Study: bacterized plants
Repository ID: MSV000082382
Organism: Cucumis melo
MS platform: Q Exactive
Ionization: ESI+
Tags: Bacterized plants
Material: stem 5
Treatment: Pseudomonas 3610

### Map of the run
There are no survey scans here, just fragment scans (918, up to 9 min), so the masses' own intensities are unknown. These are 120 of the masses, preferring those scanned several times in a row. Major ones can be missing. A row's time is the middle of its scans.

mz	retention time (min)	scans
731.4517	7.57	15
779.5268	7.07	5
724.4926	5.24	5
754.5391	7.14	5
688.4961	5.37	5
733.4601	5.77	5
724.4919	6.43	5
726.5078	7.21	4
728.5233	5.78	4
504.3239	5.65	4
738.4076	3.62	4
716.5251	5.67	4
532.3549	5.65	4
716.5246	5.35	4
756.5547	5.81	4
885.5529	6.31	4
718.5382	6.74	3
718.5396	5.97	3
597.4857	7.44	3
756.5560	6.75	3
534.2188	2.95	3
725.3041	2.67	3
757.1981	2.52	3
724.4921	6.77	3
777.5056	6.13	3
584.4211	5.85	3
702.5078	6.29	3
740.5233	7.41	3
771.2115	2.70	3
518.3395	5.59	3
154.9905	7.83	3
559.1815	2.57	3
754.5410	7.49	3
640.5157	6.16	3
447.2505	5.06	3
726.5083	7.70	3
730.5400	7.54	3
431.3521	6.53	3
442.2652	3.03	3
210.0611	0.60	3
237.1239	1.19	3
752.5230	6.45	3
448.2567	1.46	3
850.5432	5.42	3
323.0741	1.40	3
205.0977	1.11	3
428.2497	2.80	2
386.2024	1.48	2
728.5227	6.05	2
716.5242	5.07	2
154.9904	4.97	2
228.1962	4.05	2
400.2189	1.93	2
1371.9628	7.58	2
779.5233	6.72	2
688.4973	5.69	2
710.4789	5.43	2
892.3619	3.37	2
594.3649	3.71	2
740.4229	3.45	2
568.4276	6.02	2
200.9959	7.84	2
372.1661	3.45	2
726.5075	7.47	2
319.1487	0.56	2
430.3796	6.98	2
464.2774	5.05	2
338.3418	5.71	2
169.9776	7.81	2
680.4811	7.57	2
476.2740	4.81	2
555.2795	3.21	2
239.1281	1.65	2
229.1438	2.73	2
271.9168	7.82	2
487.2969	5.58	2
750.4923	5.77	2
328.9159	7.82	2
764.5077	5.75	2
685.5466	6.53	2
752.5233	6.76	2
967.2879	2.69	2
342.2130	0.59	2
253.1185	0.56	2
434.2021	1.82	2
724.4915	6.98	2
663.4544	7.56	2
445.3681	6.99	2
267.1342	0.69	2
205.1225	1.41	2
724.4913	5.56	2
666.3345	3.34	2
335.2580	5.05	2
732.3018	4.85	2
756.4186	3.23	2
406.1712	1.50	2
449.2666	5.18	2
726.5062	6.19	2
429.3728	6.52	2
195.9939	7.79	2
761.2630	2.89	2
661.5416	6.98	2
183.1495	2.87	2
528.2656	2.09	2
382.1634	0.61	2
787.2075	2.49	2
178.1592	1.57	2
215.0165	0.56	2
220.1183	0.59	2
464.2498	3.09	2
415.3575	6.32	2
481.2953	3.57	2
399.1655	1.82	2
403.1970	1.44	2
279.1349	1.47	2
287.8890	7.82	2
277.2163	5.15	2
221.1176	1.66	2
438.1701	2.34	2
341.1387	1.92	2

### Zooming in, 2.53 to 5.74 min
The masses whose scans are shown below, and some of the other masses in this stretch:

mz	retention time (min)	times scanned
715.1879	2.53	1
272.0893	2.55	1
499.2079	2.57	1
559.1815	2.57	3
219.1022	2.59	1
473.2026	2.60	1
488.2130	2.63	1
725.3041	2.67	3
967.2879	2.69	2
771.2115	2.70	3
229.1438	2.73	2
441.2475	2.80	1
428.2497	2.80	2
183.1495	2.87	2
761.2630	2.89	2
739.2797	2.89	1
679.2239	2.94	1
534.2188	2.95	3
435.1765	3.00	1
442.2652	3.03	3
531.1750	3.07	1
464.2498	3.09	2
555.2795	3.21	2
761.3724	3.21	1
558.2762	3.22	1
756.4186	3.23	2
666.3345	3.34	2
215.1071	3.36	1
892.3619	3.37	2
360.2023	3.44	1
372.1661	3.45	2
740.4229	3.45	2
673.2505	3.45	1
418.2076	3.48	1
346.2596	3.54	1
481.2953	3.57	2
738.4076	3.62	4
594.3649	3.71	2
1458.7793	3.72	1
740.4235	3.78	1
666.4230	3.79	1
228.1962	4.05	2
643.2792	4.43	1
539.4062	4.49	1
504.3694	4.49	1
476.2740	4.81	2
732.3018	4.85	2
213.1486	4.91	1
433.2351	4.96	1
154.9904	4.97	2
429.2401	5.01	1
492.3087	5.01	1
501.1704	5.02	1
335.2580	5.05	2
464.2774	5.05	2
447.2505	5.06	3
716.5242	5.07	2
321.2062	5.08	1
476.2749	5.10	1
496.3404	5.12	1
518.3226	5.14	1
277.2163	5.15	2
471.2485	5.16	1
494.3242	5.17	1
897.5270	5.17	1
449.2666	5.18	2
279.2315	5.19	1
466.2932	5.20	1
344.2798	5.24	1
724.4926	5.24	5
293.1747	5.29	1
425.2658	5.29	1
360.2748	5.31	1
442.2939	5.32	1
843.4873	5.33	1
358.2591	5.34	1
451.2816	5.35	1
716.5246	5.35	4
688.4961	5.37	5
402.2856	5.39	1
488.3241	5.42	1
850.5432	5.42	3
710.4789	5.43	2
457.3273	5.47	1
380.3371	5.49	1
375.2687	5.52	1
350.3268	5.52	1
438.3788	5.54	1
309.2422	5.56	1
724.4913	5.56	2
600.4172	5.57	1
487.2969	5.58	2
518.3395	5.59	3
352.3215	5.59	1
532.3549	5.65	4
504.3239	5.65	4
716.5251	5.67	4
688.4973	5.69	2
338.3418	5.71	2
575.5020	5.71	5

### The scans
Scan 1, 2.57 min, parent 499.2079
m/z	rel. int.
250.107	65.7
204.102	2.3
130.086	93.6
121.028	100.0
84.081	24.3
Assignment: Assigned ions: 250.107 C13H16NO4+, 130.086 C6H12NO2+, 121.028 C7H5O2+. The ion is C26H31N2O8+.

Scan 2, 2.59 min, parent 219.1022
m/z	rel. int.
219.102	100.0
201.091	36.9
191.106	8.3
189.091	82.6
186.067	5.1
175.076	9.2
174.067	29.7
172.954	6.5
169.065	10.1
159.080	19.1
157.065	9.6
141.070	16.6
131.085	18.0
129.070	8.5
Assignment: Assigned ions: 201.091 C13H13O2+, 189.091 C12H13O2+, 159.080 C11H11O+. The ion is C13H15O3+.

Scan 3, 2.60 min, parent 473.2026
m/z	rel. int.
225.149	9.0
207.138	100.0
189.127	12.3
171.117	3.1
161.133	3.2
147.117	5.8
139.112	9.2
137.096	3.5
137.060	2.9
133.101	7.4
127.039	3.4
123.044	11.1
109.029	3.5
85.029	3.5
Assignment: Assigned ions: 207.138 C13H19O2+, 189.127 C13H17O+, 139.112 C9H15O+, 123.044 C7H7O2+. The ion is C22H33O11+.

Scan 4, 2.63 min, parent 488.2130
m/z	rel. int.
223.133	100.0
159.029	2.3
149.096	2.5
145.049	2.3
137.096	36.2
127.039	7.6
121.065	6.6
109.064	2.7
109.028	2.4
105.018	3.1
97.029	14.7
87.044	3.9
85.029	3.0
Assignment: Assigned product ions: 223.133 C13H19O3+, 137.096 C9H13O+, 127.039 C6H7O3+, 121.065 C8H9O+, 97.029 C5H5O2+. Ion C22H34NO11+, likely [M+NH4]+ of C22H30O11; structure open.

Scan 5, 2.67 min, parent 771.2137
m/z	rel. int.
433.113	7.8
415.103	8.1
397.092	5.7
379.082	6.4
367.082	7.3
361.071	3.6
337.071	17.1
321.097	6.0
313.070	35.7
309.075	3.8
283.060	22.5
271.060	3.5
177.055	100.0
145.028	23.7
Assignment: Assigned product ions: 415.103 C21H19O9+, 337.071 C19H13O6+, 313.070 C17H13O6+, 283.060 C16H11O5+, 177.055 C10H9O3+, 145.028 C9H5O2+. The ion is C37H39O18+.

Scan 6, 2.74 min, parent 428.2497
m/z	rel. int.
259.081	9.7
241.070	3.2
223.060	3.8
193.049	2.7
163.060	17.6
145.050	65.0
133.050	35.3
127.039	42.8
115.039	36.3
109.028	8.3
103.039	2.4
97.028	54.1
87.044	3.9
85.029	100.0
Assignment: Assigned product ions: 145.050 C6H9O4+, 127.039 C6H7O3+, 97.028 C5H5O2+, 85.029 C4H5O2+. Ion C18H38NO10+, likely [M+NH4]+ of C18H34O10; structure open.

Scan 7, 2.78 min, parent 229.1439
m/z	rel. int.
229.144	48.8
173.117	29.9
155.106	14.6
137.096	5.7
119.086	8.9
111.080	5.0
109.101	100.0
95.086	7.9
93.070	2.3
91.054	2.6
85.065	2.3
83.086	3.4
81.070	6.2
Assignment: Fragments: 173.117 C9H17O3+, 155.106 C9H15O2+, 119.086 C9H11+, 109.101 C8H13+, 95.086 C7H11+, 81.070 C6H9+. Ion C12H21O4+, likely [M+H]+ of C12H20O4; structure open.

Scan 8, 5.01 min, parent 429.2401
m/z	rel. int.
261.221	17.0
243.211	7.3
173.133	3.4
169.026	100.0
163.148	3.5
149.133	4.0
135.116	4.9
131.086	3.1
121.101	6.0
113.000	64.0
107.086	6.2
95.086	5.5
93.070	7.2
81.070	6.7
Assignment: Tentative composition C22H38O6P+. Another ion of the same compound would help confirm this.

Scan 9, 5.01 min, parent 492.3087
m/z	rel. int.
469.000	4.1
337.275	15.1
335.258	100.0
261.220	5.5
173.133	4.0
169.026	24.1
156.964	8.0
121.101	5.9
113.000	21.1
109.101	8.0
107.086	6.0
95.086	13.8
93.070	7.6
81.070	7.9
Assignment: Assigned ions: 335.258 C21H35O3+, 169.026 C4H10O5P+. Tentative composition C24H47NO7P+.

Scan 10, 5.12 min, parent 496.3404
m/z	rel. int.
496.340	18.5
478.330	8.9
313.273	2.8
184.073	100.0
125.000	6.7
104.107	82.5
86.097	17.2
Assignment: Fragment formulas: 184.073 C5H15NO4P+, 104.107 C5H14NO+, 86.097 C5H12N+. Fragments are those of a lysophosphatidylcholine. Mass fits LPC 16:0, C24H50NO7P, as [M+H]+.

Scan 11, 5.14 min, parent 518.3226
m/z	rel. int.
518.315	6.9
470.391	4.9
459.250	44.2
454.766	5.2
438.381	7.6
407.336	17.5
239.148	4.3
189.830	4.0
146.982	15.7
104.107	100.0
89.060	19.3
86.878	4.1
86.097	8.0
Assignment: Comes out with scan 10, and together they fit one molecule, C24H50NO7P, as [M+H]+ there and [M+Na]+ here. Neutral losses: C3H9N to 459.250. Peaks explained: 459.250 C21H41NaO7P+, 146.982 C2H5NaO4P+, 104.107 C5H14NO+, 86.097 C5H12N+. Probably LPC 16:0, C24H50NO7P, as [M+Na]+.

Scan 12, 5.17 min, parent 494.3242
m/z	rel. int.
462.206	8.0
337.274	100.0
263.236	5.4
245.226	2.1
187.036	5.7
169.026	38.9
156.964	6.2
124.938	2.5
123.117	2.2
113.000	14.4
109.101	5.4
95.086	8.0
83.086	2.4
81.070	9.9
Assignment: Assigned product ions: 337.274 C21H37O3+, 169.026 C4H10O5P+, 113.000 CH6O4P+. Tentative composition C24H49NO7P+.

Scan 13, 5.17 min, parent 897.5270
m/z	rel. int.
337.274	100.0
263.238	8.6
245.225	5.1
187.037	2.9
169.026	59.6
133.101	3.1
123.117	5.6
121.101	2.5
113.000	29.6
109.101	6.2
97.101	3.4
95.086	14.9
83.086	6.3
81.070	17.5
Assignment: Ion C44H83O14P2+, likely [2M+H]+ of C22H41O7P; structure open. Another ion of the same compound would help confirm this.

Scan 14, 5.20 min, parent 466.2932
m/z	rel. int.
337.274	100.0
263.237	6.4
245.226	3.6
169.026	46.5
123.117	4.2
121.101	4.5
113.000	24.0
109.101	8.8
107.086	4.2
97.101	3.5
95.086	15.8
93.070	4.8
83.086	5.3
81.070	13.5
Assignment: Comes out with scan 13, and the two masses fit one molecule, C22H41O7P, as [2M+H]+ there and [M+NH4]+ here. Assigned ions: 337.274 C21H37O3+, 169.026 C4H10O5P+, 113.000 CH6O4P+. [M+NH4]+ of C22H41O7P; a weak lead is CCCCCC=CCC=CCCCCCCCC(=O)OCC(O)COP(=O)(O)OC or something close to it.

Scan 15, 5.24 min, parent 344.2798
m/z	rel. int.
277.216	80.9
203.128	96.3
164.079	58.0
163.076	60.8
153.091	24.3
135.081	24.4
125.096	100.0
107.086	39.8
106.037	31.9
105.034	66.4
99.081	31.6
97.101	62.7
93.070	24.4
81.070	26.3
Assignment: Assigned product ions: 203.128 C10H19O4+, 125.096 C8H13O+. Ion C19H38NO4+, likely [M+NH4]+ of C19H34O4; structure open.

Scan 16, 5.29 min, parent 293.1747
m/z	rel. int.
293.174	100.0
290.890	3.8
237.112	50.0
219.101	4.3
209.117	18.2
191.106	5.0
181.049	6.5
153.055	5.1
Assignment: Neutral losses: C4H8 to 237.112. Assigned product ions: 237.112 C13H17O4+, 219.101 C13H15O3+, 209.117 C12H17O3+, 191.106 C12H15O2+, 181.049 C9H9O4+, 153.055 C8H9O3+. Ion C17H25O4+, likely [M+H]+ of C17H24O4; structure open.

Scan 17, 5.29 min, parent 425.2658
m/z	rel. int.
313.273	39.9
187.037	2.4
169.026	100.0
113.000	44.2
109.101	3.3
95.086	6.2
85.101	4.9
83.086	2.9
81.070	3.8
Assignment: Assigned ions: 169.026 C4H10O5P+, 113.000 CH6O4P+. [M+H]+ of C20H41O7P; a weak lead is CCCCCCCCCCCCCCCC(=O)OCC(O)COP(=O)(O)OC or something close to it. Class: Glycerophospholipids.

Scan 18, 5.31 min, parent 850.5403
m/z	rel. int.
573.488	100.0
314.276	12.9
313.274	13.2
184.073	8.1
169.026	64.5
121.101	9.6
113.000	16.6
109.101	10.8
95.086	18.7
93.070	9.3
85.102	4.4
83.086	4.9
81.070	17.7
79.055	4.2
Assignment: By mass alone: 121.101 C9H13+, 109.101 C8H13+, 95.086 C7H11+, 93.070 C7H9+, 81.070 C6H9+. No formula scored well. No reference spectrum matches.

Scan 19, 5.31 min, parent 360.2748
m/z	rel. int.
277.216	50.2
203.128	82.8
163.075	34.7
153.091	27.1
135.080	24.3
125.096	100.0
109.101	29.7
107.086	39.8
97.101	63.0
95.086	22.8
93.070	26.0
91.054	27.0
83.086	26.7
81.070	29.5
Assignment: Peaks explained: 203.128 C10H19O4+, 125.096 C8H13O+. Ion C19H38NO5+, likely [M+NH4]+ of C19H34O5; structure open.
Structure candidates for C19H34O5 [M+NH4]+, most likely first: 10-nonanoyloxy-10-oxodecanoic acid, CCCCCCCCC(=O)OC(=O)CCCCCCCCC(=O)O (0.08); 9-decanoyloxy-9-oxononanoic acid, CCCCCCCCCC(=O)OC(=O)CCCCCCCC(=O)O (0.04); something else (0.88)

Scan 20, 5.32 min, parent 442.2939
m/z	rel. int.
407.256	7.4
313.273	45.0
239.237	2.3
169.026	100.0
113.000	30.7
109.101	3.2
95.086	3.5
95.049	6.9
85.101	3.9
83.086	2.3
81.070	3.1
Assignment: Elutes with scan 17, and together they fit one molecule, C20H41O7P, as [M+H]+ there and [M+NH4]+ here. [M+NH4]+ of C20H41O7P; a weak lead is CCCCCCCCCCCCCCCC(=O)OCC(O)COP(=O)(O)OC or something close to it. Class: Glycerophospholipids.

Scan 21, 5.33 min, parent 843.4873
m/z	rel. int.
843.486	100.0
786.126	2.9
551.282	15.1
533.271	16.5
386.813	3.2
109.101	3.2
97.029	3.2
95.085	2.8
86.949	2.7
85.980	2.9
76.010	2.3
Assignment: Ion C45H72NaO13+, likely [M+Na]+ of C45H72O13; structure open. This scan alone may not settle the call.

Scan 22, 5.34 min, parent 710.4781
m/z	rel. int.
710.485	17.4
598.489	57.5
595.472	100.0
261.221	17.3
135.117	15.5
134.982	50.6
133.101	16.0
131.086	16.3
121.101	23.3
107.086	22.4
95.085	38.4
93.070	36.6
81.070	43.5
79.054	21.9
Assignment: By mass alone: 121.101 C9H13+, 107.086 C8H11+, 95.085 C7H11+, 93.070 C7H9+, 81.070 C6H9+. No formula scored well. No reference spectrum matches.

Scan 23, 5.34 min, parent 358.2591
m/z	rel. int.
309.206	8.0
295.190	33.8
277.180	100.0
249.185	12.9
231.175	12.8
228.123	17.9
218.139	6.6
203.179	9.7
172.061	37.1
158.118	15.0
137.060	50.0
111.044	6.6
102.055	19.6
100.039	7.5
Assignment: Assigned product ions: 277.180 C17H25O3+, 172.061 C7H10NO4+, 137.060 C8H9O2+. Tentative composition C19H36NO5+.

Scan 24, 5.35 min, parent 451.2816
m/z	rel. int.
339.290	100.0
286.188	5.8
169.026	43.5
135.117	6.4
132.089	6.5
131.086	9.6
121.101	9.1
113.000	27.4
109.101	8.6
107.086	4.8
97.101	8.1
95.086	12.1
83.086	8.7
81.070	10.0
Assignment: Fragments: 339.290 C21H39O3+, 169.026 C4H10O5P+. [M+H]+ of C22H43O7P; a weak lead is CCCCCCCCC=CCCCCCCCC(=O)OCC(O)COP(=O)(O)OC or something close to it.

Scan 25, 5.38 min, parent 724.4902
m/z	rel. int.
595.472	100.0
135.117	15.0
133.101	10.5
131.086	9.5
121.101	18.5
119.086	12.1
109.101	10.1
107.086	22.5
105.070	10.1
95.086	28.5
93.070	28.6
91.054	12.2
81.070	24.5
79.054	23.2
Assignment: Tentative composition C40H71NO8P+.

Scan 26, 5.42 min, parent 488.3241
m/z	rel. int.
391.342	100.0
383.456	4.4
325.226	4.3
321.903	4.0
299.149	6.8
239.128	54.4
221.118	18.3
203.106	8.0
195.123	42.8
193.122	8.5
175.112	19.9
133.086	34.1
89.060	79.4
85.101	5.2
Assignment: By mass alone: 133.086 C6H13O3+, 89.060 C4H9O2+, 85.101 C6H13+. No formula scored well. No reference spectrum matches.

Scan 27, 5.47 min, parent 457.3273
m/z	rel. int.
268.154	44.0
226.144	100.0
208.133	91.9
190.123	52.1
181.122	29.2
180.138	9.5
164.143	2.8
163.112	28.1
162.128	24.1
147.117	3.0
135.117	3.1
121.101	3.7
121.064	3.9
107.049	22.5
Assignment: Formula candidates: C24H45N2O6+, score 0.74. Under C24H45N2O6+: assigned product ions: 268.154 C14H22NO4+, 226.144 C12H20NO3+, 208.133 C12H18NO2+, 190.123 C12H16NO+. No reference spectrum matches.

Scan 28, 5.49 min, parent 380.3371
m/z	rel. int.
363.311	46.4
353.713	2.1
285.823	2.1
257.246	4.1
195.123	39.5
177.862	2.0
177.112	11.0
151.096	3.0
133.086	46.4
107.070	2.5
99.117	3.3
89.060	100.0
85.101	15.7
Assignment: Neutral losses: NH3 to 363.311. Assigned ions: 363.311 C20H43O5+, 195.123 C8H19O5+. Likely 3,6,9,12-Tetraoxatetracosan-1-ol, CCCCCCCCCCCCOCCOCCOCCOCCO or a close isomer (C20H42O5, [M+NH4]+).

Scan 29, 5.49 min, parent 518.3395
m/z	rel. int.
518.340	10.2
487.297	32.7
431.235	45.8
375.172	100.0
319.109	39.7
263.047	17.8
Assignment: Neutral losses: CH5N to 487.297. Formula candidates: C30H49NO4P+, score 0.37. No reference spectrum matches.

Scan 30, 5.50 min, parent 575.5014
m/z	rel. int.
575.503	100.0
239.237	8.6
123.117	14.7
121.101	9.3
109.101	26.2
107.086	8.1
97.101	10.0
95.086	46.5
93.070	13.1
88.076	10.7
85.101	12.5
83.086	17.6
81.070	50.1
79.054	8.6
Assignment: Tentative composition C37H67O4+. This spectrum alone may not be enough to confirm it.

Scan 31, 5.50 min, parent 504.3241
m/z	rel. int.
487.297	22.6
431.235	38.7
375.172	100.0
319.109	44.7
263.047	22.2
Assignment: Neutral losses: NH3 to 487.297. Fragment formulas: 431.235 C25H36O4P+, 375.172 C21H28O4P+, 319.109 C17H20O4P+. Tentatively CC(C)(C)c1cc2c(c(C(C)(C)C)c1)OP(=O)(O)Oc1c(cc(C(C)(C)C)cc1C(C)(C)C)C2 (C29H43O4P, [M+NH4]+).
Structure candidates for C29H43O4P [M+NH4]+, most likely first: CC(C)(C)c1cc2c(c(C(C)(C)C)c1)OP(=O)(O)Oc1c(cc(C(C)(C)C)cc1C(C)(C)C)C2 (0.63); something else (0.37)

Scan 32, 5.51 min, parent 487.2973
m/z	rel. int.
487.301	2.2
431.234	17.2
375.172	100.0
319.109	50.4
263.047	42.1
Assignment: Appears at about the same time as scan 31, and together they fit one molecule, C29H43O4P, as [M+NH4]+ there and [M+H]+ here. Neutral losses: C4H8 to 431.234. Fragments: 431.234 C25H36O4P+, 375.172 C21H28O4P+, 319.109 C17H20O4P+, 263.047 C13H12O4P+. Tentatively CC(C)(C)c1cc2c(c(C(C)(C)C)c1)OP(=O)(O)Oc1c(cc(C(C)(C)C)cc1C(C)(C)C)C2 (C29H43O4P, [M+H]+).
Structure candidates for C29H43O4P [M+H]+, most likely first: CC(C)(C)c1cc2c(c(C(C)(C)C)c1)OP(=O)(O)Oc1c(cc(C(C)(C)C)cc1C(C)(C)C)C2 (0.54); CC(C)(C)c1ccc2c(C(C)(C)C)c1Cc1c(C(C)(C)C)ccc(c1C(C)(C)C)OP(=O)(O)O2 (0.04); COP1(=O)Oc2c(cc(C(C)(C)C)cc2C(C)(C)C)-c2cc(C(C)(C)C)cc(C(C)(C)C)c2O1 (0.04); CC(C)(C)c1cc2c(c(C(C)(C)C)c1)Cc1c(cc(C(C)(C)C)cc1C(C)(C)C)OP(=O)(O)O2 (0.04); something else (0.34)

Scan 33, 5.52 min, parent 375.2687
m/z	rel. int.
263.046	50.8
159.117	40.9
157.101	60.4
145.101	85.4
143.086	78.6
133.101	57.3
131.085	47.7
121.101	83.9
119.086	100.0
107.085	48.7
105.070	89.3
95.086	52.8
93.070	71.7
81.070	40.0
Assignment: Peaks explained: 119.086 C9H11+, 105.070 C8H9+. Tentative composition C27H35O+.
Structure candidates, most likely first: 3-hydroxy-10'-apo-alpha-carotenal, CC(C=CC=O)=CC=CC=C(C)C=CC=C(C)C=CC1C(C)=CC(O)CC1(C)C as [M+H-H2O]+ (0.13); CC(C=CC=O)=CC=CC=C(C)C=CC=C(C)C=CC1C(C)=CC=CC1(C)C as [M+H]+ (in silico) (0.09); something else (0.78)

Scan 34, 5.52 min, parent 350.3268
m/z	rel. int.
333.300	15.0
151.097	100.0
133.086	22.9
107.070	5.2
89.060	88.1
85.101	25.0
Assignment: Neutral losses: NH3 to 333.300. Assigned ions: 333.300 C19H41O4+, 151.097 C6H15O4+, 85.101 C6H13+. [M+NH4]+ of C19H40O4; a weak lead is 2-[2-(2-tridecoxyethoxy)ethoxy]ethanol, CCCCCCCCCCCCCOCCOCCOCCO or something close to it.

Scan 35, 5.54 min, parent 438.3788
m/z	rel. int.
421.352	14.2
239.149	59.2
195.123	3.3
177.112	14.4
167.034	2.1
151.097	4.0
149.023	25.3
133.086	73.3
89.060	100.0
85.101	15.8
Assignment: Neutral losses: NH3 to 421.352. Ion C23H52NO6+, likely [M+NH4]+ of C23H48O6; structure open.
Structure candidates for C23H48O6 [M+NH4]+, most likely first: 2-[2-[2-[2-(2-tridecoxyethoxy)ethoxy]ethoxy]ethoxy]ethanol, CCCCCCCCCCCCCOCCOCCOCCOCCOCCO (0.13); CCCCCCCCCCCC(C)OCCOCCOCCOCCOCCO (in silico) (0.08); CCCCCCCC(CCCCC)OCCOCCOCCOCCOCCO (0.03); something else (0.76)

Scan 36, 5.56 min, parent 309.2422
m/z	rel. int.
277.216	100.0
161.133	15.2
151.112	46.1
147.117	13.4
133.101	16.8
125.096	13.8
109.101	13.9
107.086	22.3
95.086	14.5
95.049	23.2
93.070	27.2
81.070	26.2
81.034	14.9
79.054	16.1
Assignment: Neutral losses: CH4O to 277.216. Fragments: 277.216 C18H29O2+, 151.112 C10H15O+, 93.070 C7H9+, 81.070 C6H9+. Probably FA 18:3;O methyl ester, C19H32O3, as [M+H]+.

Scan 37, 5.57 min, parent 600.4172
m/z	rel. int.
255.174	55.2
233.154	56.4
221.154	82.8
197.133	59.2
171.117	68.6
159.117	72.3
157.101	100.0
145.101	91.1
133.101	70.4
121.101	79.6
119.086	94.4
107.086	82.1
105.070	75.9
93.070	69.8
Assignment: By mass alone: 157.101 C12H13+, 145.101 C11H13+, 121.101 C9H13+, 119.086 C9H11+, 107.086 C8H11+. Formula candidates: C36H59NO4P+, score 0.14. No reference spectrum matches.

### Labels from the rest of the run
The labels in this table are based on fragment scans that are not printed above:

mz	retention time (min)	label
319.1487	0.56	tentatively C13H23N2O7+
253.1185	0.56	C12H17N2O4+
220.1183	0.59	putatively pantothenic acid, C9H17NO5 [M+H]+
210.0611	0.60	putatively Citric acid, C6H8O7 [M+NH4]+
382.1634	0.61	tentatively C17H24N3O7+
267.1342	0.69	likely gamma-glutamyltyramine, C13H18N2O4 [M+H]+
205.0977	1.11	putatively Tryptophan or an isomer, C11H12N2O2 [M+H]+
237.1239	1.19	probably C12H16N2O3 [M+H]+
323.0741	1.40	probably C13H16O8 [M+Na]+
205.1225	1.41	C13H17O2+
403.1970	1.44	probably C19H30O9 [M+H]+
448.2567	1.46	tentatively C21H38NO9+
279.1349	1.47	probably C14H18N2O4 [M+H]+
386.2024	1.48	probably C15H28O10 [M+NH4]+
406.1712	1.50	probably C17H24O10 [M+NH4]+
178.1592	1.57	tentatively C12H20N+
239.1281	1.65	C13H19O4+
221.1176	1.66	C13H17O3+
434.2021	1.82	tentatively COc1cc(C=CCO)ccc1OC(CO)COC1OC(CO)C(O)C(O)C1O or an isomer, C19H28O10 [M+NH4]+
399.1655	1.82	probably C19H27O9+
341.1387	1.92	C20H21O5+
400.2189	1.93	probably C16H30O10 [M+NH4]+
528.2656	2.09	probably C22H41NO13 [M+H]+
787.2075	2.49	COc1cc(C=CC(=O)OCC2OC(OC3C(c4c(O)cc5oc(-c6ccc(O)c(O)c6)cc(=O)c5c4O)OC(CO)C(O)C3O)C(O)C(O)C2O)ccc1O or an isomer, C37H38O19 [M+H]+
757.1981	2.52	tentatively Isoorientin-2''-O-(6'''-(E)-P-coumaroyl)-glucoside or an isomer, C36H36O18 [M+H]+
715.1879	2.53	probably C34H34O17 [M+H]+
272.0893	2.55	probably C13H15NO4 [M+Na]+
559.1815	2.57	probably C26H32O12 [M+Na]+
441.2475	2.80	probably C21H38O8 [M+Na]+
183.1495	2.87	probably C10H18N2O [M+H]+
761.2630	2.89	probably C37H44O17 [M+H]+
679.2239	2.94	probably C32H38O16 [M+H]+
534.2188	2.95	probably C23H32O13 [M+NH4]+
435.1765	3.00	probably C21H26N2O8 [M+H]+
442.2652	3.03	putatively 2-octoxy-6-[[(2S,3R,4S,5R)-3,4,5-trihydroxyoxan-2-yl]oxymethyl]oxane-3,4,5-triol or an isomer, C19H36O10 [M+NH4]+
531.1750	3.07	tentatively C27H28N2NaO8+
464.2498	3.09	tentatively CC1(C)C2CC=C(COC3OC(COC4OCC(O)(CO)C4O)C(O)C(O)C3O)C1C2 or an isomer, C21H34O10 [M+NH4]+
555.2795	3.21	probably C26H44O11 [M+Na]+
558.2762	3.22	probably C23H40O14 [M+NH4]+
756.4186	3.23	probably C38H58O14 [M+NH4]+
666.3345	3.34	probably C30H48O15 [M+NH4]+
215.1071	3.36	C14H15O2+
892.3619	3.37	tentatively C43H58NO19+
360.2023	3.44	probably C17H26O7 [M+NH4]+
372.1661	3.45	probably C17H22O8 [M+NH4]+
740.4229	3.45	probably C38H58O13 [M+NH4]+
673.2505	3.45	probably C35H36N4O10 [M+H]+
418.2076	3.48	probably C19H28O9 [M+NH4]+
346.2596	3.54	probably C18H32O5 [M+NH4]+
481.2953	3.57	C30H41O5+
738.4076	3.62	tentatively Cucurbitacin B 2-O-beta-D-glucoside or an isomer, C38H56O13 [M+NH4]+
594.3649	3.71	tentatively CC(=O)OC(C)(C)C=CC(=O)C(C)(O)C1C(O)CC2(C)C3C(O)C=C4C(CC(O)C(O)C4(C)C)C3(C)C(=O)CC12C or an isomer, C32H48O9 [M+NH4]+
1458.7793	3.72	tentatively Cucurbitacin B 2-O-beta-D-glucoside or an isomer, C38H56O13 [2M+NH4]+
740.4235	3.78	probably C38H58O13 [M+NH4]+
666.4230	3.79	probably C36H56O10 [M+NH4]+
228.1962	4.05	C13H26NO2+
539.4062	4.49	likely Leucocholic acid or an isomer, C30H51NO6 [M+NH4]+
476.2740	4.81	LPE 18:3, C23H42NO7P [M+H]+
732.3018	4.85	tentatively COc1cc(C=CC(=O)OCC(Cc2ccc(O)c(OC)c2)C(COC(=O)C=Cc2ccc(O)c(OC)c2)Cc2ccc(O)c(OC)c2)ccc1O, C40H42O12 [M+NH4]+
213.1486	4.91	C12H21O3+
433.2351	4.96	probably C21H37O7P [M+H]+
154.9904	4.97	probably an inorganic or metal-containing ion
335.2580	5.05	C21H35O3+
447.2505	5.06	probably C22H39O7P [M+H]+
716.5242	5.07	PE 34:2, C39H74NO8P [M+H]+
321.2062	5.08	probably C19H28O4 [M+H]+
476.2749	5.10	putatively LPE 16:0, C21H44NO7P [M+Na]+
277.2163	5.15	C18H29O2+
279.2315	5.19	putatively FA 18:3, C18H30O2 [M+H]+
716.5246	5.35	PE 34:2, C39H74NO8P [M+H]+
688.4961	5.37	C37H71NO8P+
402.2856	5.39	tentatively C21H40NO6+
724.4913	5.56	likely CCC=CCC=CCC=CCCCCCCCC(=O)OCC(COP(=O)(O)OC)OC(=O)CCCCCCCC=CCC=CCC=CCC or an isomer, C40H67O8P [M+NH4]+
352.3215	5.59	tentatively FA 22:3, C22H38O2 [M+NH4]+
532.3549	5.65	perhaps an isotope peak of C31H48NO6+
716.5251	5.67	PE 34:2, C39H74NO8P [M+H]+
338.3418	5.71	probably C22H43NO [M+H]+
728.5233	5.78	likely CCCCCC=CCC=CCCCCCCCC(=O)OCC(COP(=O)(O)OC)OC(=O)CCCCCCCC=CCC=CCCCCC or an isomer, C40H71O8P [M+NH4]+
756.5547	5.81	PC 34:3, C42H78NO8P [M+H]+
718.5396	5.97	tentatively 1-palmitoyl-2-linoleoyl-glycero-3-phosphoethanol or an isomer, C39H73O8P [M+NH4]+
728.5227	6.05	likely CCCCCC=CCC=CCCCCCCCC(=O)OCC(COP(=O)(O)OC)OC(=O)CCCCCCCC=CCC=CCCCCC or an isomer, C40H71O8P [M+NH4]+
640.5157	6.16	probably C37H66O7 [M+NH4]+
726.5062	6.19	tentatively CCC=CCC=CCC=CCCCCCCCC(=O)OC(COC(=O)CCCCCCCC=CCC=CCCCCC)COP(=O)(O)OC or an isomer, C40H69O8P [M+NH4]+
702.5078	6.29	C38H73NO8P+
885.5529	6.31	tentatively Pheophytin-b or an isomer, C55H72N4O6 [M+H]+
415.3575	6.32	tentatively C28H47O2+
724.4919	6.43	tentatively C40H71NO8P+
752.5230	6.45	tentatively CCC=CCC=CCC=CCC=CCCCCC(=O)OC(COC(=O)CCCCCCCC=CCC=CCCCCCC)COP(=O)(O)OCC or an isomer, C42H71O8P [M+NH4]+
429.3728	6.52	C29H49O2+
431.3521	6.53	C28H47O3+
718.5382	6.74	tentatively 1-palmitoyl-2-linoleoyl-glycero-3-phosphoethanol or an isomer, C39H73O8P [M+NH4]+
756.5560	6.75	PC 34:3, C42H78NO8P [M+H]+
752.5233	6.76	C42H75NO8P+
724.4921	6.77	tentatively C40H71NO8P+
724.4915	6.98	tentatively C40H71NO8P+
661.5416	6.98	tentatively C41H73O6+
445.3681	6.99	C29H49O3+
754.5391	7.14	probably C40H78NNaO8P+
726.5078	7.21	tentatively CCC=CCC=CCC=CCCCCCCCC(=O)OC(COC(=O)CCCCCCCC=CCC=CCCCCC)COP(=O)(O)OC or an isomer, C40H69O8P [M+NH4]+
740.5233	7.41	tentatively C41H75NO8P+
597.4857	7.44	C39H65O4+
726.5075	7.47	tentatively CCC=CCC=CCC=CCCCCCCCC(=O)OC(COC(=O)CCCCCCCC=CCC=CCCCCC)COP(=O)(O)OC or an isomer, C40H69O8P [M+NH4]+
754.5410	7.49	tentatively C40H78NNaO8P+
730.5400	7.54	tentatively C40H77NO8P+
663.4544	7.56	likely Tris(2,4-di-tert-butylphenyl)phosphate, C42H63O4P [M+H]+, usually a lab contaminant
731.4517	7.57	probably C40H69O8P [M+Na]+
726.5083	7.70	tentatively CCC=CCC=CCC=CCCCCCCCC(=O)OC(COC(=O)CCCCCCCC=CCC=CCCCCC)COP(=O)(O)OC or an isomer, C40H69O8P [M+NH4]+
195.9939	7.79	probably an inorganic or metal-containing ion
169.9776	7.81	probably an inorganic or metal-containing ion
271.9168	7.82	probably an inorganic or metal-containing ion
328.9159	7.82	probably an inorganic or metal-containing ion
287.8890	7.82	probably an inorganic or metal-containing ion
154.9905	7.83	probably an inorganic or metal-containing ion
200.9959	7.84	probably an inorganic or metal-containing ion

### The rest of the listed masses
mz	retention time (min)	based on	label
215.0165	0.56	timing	probably [M+Na]+ of the molecule that gives 210.0611 (putatively Citric acid)
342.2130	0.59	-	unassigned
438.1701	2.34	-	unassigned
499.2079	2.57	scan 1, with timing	probably [2M+H]+ of the molecule that gives 272.0893 (C13H15NO4)
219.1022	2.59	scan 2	C13H15O3+
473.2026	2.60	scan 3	C22H33O11+
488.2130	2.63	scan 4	probably C22H30O11 [M+NH4]+
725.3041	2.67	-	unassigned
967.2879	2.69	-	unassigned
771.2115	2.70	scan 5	C37H39O18+
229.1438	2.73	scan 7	probably C12H20O4 [M+H]+
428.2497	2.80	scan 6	probably C18H34O10 [M+NH4]+
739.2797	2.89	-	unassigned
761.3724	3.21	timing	probably [M+Na]+ of the molecule that gives 756.4186 (C38H58O14)
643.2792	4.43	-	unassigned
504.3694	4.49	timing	probably [M+H-H2O]+ of the molecule that gives 539.4062 (likely Leucocholic acid or an isomer)
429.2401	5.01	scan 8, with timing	probably [M+H-H2O]+ of the molecule that gives 447.2505 (C22H39O7P)
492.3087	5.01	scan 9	tentatively C24H47NO7P+
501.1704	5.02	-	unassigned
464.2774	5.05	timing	probably [M+NH4]+ of the molecule that gives 447.2505 (C22H39O7P)
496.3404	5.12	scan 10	LPC 16:0, C24H50NO7P [M+H]+
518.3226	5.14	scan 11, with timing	probably [M+Na]+ of the molecule that gives 496.3404 (LPC 16:0)
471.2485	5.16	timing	probably [M+Na]+ of the molecule that gives 466.2932 (tentatively CCCCCC=CCC=CCCCCCCCC(=O)OCC(O)COP(=O)(O)OC or an isomer)
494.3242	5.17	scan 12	tentatively C24H49NO7P+
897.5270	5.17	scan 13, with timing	probably [2M+H]+ of the molecule that gives 466.2932 (tentatively CCCCCC=CCC=CCCCCCCCC(=O)OCC(O)COP(=O)(O)OC or an isomer)
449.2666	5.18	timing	probably [M+H]+ of the molecule that gives 466.2932 (tentatively CCCCCC=CCC=CCCCCCCCC(=O)OCC(O)COP(=O)(O)OC or an isomer)
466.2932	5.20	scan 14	tentatively CCCCCC=CCC=CCCCCCCCC(=O)OCC(O)COP(=O)(O)OC or an isomer, C22H41O7P [M+NH4]+
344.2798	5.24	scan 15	probably C19H34O4 [M+NH4]+
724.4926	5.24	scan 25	tentatively C40H71NO8P+
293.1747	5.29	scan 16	probably C17H24O4 [M+H]+
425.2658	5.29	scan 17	tentatively CCCCCCCCCCCCCCCC(=O)OCC(O)COP(=O)(O)OC or an isomer, C20H41O7P [M+H]+
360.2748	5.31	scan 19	probably C19H34O5 [M+NH4]+
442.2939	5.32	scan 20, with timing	probably [M+NH4]+ of the molecule that gives 425.2658 (tentatively CCCCCCCCCCCCCCCC(=O)OCC(O)COP(=O)(O)OC or an isomer)
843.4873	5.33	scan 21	probably C45H72O13 [M+Na]+
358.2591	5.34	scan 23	tentatively C19H36NO5+
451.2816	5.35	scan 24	tentatively CCCCCCCCC=CCCCCCCCC(=O)OCC(O)COP(=O)(O)OC or an isomer, C22H43O7P [M+H]+
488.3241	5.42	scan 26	unassigned
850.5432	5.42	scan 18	unassigned
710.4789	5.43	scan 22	unassigned
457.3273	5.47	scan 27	unassigned
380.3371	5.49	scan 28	likely 3,6,9,12-Tetraoxatetracosan-1-ol or an isomer, C20H42O5 [M+NH4]+, usually a lab contaminant
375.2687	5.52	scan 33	tentatively C27H35O+
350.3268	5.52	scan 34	tentatively 2-[2-(2-tridecoxyethoxy)ethoxy]ethanol or an isomer, C19H40O4 [M+NH4]+, usually a lab contaminant
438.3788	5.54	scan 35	probably C23H48O6 [M+NH4]+, in a PEG-type series, so probably a contaminant
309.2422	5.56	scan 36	likely FA 18:3;O methyl ester, C19H32O3 [M+H]+
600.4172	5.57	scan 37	unassigned
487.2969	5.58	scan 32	tentatively CC(C)(C)c1cc2c(c(C(C)(C)C)c1)OP(=O)(O)Oc1c(cc(C(C)(C)C)cc1C(C)(C)C)C2, C29H43O4P [M+H]+, usually a lab contaminant
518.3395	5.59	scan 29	unassigned
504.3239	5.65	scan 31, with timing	probably [M+NH4]+ of the molecule that gives 487.2969 (C29H43O4P), usually a lab contaminant
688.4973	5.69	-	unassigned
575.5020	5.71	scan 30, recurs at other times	tentatively C37H67O4+ (perhaps background, or a peak's tail)
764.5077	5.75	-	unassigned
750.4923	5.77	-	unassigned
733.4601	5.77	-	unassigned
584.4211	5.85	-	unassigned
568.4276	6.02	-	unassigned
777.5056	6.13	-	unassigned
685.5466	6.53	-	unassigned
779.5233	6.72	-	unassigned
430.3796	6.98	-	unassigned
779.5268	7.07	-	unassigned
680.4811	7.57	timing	probably [M+NH4]+ of the molecule that gives 663.4544 (likely Tris(2,4-di-tert-butylphenyl)phosphate), usually a lab contaminant
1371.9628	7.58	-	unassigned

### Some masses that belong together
- At 0.60 min, 2 masses probably come from one molecule, putatively Citric acid (C6H8O7): 210.0611 [M+NH4]+ and 215.0165 [M+Na]+.
- At 2.55 min, 2 masses probably come from one molecule, C13H15NO4: 272.0893 [M+Na]+ and 499.2079 [2M+H]+.
- At 3.23 min, 2 masses probably come from one molecule, C38H58O14: 756.4186 [M+NH4]+ and 761.3724 [M+Na]+.
- At 4.49 min, 2 masses probably come from one molecule, likely Leucocholic acid or an isomer (C30H51NO6): 539.4062 [M+NH4]+ and 504.3694 [M+H-H2O]+.
- At 5.06 min, 3 masses probably come from one molecule, C22H39O7P: 447.2505 [M+H]+, 464.2774 [M+NH4]+ and 429.2401 [M+H-H2O]+.
- At 5.12 min, 2 masses probably come from one molecule, LPC 16:0 (C24H50NO7P): 496.3404 [M+H]+ and 518.3226 [M+Na]+.
- At 5.20 min, 4 masses probably come from one molecule, tentatively CCCCCC=CCC=CCCCCCCCC(=O)OCC(O)COP(=O)(O)OC or an isomer (C22H41O7P): 466.2932 [M+NH4]+, 449.2666 [M+H]+, 471.2485 [M+Na]+ and 897.5270 [2M+H]+.
- At 5.29 min, 2 masses probably come from one molecule, tentatively CCCCCCCCCCCCCCCC(=O)OCC(O)COP(=O)(O)OC or an isomer (C20H41O7P): 425.2658 [M+H]+ and 442.2939 [M+NH4]+.
- At 5.58 min, 2 masses probably come from one molecule, tentatively CC(C)(C)c1cc2c(c(C(C)(C)C)c1)OP(=O)(O)Oc1c(cc(C(C)(C)C)cc1C(C)(C)C)C2 (C29H43O4P), usually a lab contaminant: 487.2969 [M+H]+ and 504.3239 [M+NH4]+.
- At 7.56 min, 2 masses probably come from one molecule, likely Tris(2,4-di-tert-butylphenyl)phosphate (C42H63O4P), usually a lab contaminant: 663.4544 [M+H]+ and 680.4811 [M+NH4]+.